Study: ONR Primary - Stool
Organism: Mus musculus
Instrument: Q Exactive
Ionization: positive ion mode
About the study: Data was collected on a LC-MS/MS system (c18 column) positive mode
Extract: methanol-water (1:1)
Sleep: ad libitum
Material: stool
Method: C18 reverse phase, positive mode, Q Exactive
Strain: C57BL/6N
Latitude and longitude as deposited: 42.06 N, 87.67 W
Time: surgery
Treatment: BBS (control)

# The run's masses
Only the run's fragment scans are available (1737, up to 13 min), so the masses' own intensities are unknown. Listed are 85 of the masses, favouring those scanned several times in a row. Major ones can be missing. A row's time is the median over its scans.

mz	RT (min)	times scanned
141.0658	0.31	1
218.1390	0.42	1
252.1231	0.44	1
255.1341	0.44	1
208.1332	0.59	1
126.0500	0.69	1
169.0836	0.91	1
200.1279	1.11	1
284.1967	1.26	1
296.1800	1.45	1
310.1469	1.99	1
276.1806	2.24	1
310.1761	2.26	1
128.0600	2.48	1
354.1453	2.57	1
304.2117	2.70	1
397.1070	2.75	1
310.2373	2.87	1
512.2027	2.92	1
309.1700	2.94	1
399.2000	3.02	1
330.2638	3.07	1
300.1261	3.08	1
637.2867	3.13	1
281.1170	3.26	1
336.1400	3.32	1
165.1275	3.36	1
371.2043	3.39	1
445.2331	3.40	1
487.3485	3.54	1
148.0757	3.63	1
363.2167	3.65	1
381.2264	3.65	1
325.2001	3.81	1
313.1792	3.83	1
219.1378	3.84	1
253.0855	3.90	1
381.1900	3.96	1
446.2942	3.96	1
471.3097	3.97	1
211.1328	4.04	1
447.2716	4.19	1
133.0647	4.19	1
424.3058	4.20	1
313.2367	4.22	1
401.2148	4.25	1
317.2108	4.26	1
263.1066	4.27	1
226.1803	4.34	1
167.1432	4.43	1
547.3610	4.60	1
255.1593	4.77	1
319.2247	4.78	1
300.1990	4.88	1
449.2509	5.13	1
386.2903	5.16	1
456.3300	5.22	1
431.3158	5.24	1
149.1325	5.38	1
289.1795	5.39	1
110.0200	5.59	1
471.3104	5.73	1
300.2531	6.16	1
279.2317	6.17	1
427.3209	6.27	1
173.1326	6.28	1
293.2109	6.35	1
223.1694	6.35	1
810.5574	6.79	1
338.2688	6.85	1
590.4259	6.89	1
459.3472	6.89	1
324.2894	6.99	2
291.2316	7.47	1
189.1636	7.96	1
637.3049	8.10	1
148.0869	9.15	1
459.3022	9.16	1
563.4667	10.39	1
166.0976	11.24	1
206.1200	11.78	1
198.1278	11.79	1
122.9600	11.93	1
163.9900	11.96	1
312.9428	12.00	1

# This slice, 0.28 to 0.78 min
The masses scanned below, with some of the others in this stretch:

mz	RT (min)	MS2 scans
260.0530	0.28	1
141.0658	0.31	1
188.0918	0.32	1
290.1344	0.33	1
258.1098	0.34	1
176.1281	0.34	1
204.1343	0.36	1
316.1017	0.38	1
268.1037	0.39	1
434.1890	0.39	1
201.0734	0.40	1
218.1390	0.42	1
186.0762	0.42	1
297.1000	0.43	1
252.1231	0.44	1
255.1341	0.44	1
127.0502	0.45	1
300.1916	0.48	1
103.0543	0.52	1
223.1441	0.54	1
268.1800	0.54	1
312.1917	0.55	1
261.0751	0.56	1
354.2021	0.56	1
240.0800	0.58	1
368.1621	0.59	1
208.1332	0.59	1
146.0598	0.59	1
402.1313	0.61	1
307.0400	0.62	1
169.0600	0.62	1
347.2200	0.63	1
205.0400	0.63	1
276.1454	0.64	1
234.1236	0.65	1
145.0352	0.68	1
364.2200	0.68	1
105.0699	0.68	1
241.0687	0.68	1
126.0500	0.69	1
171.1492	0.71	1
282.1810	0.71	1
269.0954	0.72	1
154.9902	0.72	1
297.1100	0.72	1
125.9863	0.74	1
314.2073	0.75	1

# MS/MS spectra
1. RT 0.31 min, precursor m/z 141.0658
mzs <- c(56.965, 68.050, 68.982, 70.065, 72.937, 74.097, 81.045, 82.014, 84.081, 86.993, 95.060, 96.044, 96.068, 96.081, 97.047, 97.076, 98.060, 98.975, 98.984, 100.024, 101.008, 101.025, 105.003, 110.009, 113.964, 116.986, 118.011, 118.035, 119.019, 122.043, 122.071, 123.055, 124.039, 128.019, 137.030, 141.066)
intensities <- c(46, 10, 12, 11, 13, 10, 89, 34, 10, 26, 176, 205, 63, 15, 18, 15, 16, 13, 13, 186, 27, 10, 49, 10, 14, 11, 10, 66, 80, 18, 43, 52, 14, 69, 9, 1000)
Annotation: Ion C6H9N2O2+, likely [M+H]+ of C6H8N2O2; structure open.

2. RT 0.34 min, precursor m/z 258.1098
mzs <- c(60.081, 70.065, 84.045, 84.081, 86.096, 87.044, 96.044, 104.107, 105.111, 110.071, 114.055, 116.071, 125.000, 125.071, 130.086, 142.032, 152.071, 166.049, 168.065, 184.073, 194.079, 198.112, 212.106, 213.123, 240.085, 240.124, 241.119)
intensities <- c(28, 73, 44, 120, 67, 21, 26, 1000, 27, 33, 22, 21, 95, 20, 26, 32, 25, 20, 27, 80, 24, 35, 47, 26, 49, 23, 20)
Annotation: By mass alone: 104.107 C5H14NO+, 86.096 C5H12N+, 84.081 C5H10N+, 70.065 C4H8N+. Possible markers: 104.107 (choline). Ranked ion formulas (unconfirmed): C8H21NO6P+, score 0.36. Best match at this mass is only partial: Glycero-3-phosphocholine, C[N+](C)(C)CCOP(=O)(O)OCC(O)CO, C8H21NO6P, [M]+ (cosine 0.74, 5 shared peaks).

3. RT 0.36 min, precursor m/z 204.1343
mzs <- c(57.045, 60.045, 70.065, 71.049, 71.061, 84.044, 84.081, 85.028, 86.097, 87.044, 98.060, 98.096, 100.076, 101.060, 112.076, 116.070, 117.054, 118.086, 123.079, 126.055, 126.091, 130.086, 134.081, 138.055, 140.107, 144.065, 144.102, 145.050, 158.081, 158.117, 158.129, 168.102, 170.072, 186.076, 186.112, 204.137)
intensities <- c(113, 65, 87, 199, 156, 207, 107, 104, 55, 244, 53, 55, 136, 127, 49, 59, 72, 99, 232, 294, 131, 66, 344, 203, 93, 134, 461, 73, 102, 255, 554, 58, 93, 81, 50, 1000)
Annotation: Precursor loses CH2O2 to 158.129. Ranked ion formulas (unconfirmed): C8H18N3O3+, score 0.87. If right, neutral C8H17N3O3, [M+H]+. Assuming C8H18N3O3+: peaks explained: 158.129 C7H16N3O+, 158.081 C7H12NO3+, 144.102 C7H14NO2+, 144.065 C6H10NO3+, 134.081 C5H12NO3+, 130.086 C6H12NO2+, 126.091 C7H12NO+, 126.055 C6H8NO2+, 118.086 C5H12NO2+, 117.054 C5H9O3+, 116.070 C5H10NO2+, 112.076 C6H10NO+, 101.060 C5H9O2+, 100.076 C5H10NO+, 98.096 C6H12N+, 98.060 C5H8NO+, 87.044 C4H7O2+, 86.097 C5H12N+, 85.028 C4H5O2+, 84.081 C5H10N+, 84.044 C4H6NO+, 71.061 C3H7N2+, 71.049 C4H7O+, 70.065 C4H8N+, 60.045 C2H6NO+, 57.045 C2H5N2+.

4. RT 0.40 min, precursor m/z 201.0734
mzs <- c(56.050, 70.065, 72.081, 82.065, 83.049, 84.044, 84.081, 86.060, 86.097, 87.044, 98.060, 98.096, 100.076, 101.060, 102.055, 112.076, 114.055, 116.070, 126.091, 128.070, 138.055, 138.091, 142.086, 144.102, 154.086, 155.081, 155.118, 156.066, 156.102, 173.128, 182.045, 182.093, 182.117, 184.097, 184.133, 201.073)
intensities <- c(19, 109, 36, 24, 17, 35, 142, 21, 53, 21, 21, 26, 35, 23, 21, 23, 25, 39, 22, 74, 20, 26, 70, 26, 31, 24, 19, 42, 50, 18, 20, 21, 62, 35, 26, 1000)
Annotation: By mass alone: 156.066 C7H10NO3+, 155.081 C7H11N2O2+, 128.070 C6H10NO2+, 101.060 C5H9O2+, 98.060 C5H8NO+, 87.044 C4H7O2+, 84.044 C4H6NO+, 82.065 C5H8N+, 70.065 C4H8N+, 56.050 C3H6N+. Possible markers: 84.044 (glutamate or glutamine fragment), 70.065 (proline immonium).

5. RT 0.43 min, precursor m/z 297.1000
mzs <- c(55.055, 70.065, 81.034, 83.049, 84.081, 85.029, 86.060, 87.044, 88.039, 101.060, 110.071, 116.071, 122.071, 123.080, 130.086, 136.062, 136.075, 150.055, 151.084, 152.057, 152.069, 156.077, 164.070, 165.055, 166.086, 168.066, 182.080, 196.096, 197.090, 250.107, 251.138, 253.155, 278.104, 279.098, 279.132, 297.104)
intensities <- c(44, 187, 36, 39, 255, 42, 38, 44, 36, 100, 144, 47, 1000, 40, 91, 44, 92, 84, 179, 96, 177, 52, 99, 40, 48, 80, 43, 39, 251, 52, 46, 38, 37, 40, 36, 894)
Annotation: By mass alone: 168.066 C8H10NO3+, 156.077 C6H10N3O2+, 130.086 C6H12NO2+, 122.071 C6H8N3+, 110.071 C5H8N3+, 101.060 C5H9O2+, 84.081 C5H10N+, 70.065 C4H8N+. Possible markers: 84.081 (lysine or pipecolate immonium), 70.065 (proline immonium).

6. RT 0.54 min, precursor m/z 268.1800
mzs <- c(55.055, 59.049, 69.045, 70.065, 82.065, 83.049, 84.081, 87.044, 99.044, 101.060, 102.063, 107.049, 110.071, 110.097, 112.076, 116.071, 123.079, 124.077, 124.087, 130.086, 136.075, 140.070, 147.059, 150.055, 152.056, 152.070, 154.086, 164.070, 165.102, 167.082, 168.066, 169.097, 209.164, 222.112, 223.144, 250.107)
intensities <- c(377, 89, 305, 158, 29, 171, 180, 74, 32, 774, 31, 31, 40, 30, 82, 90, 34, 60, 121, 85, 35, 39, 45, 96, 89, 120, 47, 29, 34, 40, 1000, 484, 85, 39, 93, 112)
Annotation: By mass alone: 124.087 C6H10N3+, 84.081 C5H10N+, 70.065 C4H8N+, 69.045 C3H5N2+, 59.049 C3H7O+, 55.055 C4H7+. Possible markers: 84.081 (lysine or pipecolate immonium), 70.065 (proline immonium).

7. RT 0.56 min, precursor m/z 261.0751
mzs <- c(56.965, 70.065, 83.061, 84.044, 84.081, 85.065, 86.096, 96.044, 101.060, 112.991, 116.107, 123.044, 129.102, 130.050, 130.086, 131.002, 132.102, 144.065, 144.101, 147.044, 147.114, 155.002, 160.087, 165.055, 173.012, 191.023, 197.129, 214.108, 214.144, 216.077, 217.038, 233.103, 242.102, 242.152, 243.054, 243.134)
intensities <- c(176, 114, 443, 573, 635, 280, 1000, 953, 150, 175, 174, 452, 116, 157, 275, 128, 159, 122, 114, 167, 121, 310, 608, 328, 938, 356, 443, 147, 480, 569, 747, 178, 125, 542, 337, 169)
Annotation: By mass alone: 144.065 C6H10NO3+, 132.102 C6H14NO2+, 130.086 C6H12NO2+, 130.050 C5H8NO3+, 129.102 C6H13N2O+, 123.044 C7H7O2+, 116.107 C6H14NO+, 101.060 C5H9O2+, 96.044 C5H6NO+, 86.096 C5H12N+, 85.065 C5H9O+, 84.081 C5H10N+, 84.044 C4H6NO+, 83.061 C4H7N2+, 70.065 C4H8N+. Possible markers: 86.096 (leucine or isoleucine immonium), 84.081 (lysine or pipecolate immonium), 84.044 (glutamate or glutamine fragment).

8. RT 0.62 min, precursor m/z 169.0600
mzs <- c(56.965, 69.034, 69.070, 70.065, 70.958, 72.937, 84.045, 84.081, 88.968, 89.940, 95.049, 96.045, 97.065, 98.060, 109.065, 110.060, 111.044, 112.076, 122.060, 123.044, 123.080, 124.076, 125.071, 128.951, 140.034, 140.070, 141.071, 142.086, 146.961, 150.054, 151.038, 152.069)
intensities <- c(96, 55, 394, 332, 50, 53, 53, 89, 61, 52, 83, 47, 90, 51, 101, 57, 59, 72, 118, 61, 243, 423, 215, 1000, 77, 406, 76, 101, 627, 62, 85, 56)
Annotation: Precursor loses CO2 to 125.071. By mass alone: 140.034 C6H6NO3+, 125.071 C6H9N2O+, 123.044 C7H7O2+, 122.060 C7H8NO+, 111.044 C6H7O2+, 110.060 C6H8NO+, 98.060 C5H8NO+, 97.065 C6H9O+, 95.049 C6H7O+, 84.045 C4H6NO+, 70.065 C4H8N+, 69.070 C5H9+, 69.034 C4H5O+. Possible markers: 70.065 (proline immonium).

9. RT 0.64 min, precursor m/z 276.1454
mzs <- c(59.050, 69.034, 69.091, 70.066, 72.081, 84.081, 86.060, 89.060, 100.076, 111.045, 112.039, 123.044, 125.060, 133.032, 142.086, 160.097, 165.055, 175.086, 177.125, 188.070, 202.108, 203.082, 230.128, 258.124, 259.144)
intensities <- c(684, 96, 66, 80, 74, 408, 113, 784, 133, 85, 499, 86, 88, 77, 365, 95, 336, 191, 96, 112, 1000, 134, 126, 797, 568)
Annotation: By mass alone: 160.097 C7H14NO3+, 142.086 C7H12NO2+, 125.060 C7H9O2+, 112.039 C5H6NO2+, 100.076 C5H10NO+, 89.060 C4H9O2+, 86.060 C4H8NO+, 84.081 C5H10N+, 72.081 C4H10N+, 70.066 C4H8N+, 69.034 C4H5O+, 59.050 C3H7O+. Possible markers: 89.060 (polyethylene glycol unit), 84.081 (lysine or pipecolate immonium).

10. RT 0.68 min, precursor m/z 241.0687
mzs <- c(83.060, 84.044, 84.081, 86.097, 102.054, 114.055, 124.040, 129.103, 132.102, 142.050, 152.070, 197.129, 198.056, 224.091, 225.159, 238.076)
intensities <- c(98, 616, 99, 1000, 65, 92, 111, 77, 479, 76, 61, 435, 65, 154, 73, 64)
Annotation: By mass alone: 124.040 C6H6NO2+, 102.054 C4H8NO2+, 84.044 C4H6NO+, 83.060 C4H7N2+. Possible markers: 84.044 (glutamate or glutamine fragment).

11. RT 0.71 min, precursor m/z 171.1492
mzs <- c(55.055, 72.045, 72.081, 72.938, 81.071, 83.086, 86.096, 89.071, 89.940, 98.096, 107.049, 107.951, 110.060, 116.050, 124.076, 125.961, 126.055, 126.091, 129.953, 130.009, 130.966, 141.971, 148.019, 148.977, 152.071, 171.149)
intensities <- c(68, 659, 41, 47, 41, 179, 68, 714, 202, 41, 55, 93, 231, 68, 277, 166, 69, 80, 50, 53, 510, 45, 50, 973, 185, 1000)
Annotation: Best ion formula, uncertain: C9H19N2O+.

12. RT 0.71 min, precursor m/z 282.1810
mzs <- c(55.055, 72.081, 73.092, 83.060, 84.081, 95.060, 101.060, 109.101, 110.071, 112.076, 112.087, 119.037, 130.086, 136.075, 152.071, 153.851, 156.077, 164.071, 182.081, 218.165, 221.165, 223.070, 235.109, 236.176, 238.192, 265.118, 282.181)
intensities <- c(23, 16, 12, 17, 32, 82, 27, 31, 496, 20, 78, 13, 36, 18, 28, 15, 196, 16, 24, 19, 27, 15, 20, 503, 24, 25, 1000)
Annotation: Likely 3-(1H-imidazol-5-yl)-2-(octanoylamino)propanoic acid, CCCCCCCC(=O)NC(Cc1cnc[nH]1)C(=O)O or a close isomer (C14H23N3O3, [M+H]+). Class: Carboxylic acids and derivatives.
Peaks: 55.055 C4H7+ | 84.081 C5H10N+ | 95.060 C5H7N2+ | 101.060 C5H9O2+ | 109.101 C8H13+ | 110.071 C5H8N3+ | 112.087 C5H10N3+ | 130.086 C6H12NO2+ | 152.071 C8H10NO2+ | 156.077 C6H10N3O2+ | 182.081 C9H12NO3+ | 221.165 C13H21N2O+ (loss of CH3NO2) | 236.176 C13H22N3O+ (loss of CH2O2) | 238.192 C13H24N3O+ (loss of CO2) | 282.181 C14H24N3O3+ precursor
Structure candidates for C14H23N3O3 [M+H]+, most likely first: 3-(1H-imidazol-5-yl)-2-(octanoylamino)propanoic acid, CCCCCCCC(=O)NC(Cc1cnc[nH]1)C(=O)O 0.21 | something else 0.79

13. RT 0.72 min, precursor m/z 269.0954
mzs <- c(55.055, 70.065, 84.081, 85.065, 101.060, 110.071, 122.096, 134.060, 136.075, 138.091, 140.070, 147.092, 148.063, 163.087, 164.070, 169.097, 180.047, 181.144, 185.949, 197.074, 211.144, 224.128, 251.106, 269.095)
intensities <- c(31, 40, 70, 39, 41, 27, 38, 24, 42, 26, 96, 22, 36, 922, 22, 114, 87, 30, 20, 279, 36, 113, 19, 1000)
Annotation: Ranked ion formulas (unconfirmed): C12H17N2O3S+, score 0.74. If right, neutral C12H16N2O3S, [M+H]+. Assuming C12H17N2O3S+: assigned ions: 197.074 C9H13N2OS+, 180.047 C9H10NOS+, 169.097 C8H13N2O2+, 163.087 C9H11N2O+, 140.070 C7H10NO2+, 136.075 C8H10NO+, 122.096 C8H12N+, 101.060 C5H9O2+, 85.065 C5H9O+, 84.081 C5H10N+, 70.065 C4H8N+.

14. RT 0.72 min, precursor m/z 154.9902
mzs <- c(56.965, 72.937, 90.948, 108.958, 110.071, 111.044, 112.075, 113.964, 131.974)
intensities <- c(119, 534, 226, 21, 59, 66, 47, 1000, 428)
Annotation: Likely inorganic or metal-containing ion.

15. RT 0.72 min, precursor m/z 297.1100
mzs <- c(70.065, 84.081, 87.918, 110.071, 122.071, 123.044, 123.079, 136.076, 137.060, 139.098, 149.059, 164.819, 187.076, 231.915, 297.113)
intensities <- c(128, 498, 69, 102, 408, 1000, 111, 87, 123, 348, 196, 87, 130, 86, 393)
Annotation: By mass alone: 139.098 C6H11N4+, 123.044 C7H7O2+, 122.071 C6H8N3+, 110.071 C5H8N3+, 84.081 C5H10N+, 70.065 C4H8N+. Possible markers: 84.081 (lysine or pipecolate immonium).

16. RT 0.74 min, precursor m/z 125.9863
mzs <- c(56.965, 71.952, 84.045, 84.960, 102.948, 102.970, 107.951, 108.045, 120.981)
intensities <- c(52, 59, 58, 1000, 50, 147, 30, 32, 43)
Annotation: Probably not a sample metabolite as such: calcium adduct ion, CaC3H4NO2+.

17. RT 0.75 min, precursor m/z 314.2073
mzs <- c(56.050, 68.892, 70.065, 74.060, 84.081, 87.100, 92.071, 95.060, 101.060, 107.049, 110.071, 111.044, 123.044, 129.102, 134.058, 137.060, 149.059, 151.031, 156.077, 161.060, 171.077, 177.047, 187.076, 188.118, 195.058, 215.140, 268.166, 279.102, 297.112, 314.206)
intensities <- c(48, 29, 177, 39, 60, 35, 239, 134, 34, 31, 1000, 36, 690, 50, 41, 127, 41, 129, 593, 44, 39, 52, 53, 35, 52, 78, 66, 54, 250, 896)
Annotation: Best ion formula, uncertain: C15H28N3O4+.
Peaks: 56.050 C3H6N+ | 70.065 C4H8N+ | 84.081 C5H10N+ | 92.071 C3H10NO2+ | 95.060 C5H7N2+ | 110.071 C5H8N3+ | 123.044 C7H7O2+ | 129.102 C6H13N2O+ | 137.060 C8H9O2+ | 149.059 C9H9O2+ | 156.077 C6H10N3O2+ | 161.060 C10H9O2+ | 268.166 C13H22N3O3+ (loss of C2H6O) | 314.206 C15H28N3O4+ precursor

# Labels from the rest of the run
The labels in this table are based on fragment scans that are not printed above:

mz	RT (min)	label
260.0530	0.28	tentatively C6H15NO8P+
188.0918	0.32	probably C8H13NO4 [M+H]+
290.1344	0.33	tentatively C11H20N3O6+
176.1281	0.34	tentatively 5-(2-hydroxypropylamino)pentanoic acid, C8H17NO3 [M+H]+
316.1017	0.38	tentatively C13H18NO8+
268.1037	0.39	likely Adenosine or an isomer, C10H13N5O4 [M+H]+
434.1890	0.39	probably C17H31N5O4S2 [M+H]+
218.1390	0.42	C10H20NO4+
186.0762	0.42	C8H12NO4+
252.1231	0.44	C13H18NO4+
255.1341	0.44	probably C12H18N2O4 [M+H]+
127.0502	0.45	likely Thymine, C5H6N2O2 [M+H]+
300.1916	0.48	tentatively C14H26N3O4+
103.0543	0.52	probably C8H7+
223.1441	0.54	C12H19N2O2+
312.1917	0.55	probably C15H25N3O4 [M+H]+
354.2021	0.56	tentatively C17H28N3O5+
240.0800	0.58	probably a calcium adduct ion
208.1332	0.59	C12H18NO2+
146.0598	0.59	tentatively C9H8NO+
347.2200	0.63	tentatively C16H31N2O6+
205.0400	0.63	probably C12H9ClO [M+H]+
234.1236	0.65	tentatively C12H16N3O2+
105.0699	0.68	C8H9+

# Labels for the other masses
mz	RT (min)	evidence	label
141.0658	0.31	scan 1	probably C6H8N2O2 [M+H]+
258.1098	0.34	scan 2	unknown
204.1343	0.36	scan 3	unknown
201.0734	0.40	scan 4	unknown
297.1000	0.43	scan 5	unknown
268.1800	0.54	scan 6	unknown
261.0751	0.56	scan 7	unknown
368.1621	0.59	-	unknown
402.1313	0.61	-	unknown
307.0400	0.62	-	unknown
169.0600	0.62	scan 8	unknown
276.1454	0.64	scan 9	unknown
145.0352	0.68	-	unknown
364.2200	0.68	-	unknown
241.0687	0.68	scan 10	unknown
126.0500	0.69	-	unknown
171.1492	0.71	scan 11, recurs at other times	tentatively C9H19N2O+ (perhaps background, or a peak's tail)
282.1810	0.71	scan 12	likely 3-(1H-imidazol-5-yl)-2-(octanoylamino)propanoic acid or an isomer, C14H23N3O3 [M+H]+
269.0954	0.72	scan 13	unknown
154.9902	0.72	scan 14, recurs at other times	probably an inorganic or metal-containing ion (perhaps background, or a peak's tail)
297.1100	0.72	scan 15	unknown
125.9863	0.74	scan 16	probably a calcium adduct ion
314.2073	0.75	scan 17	tentatively C15H28N3O4+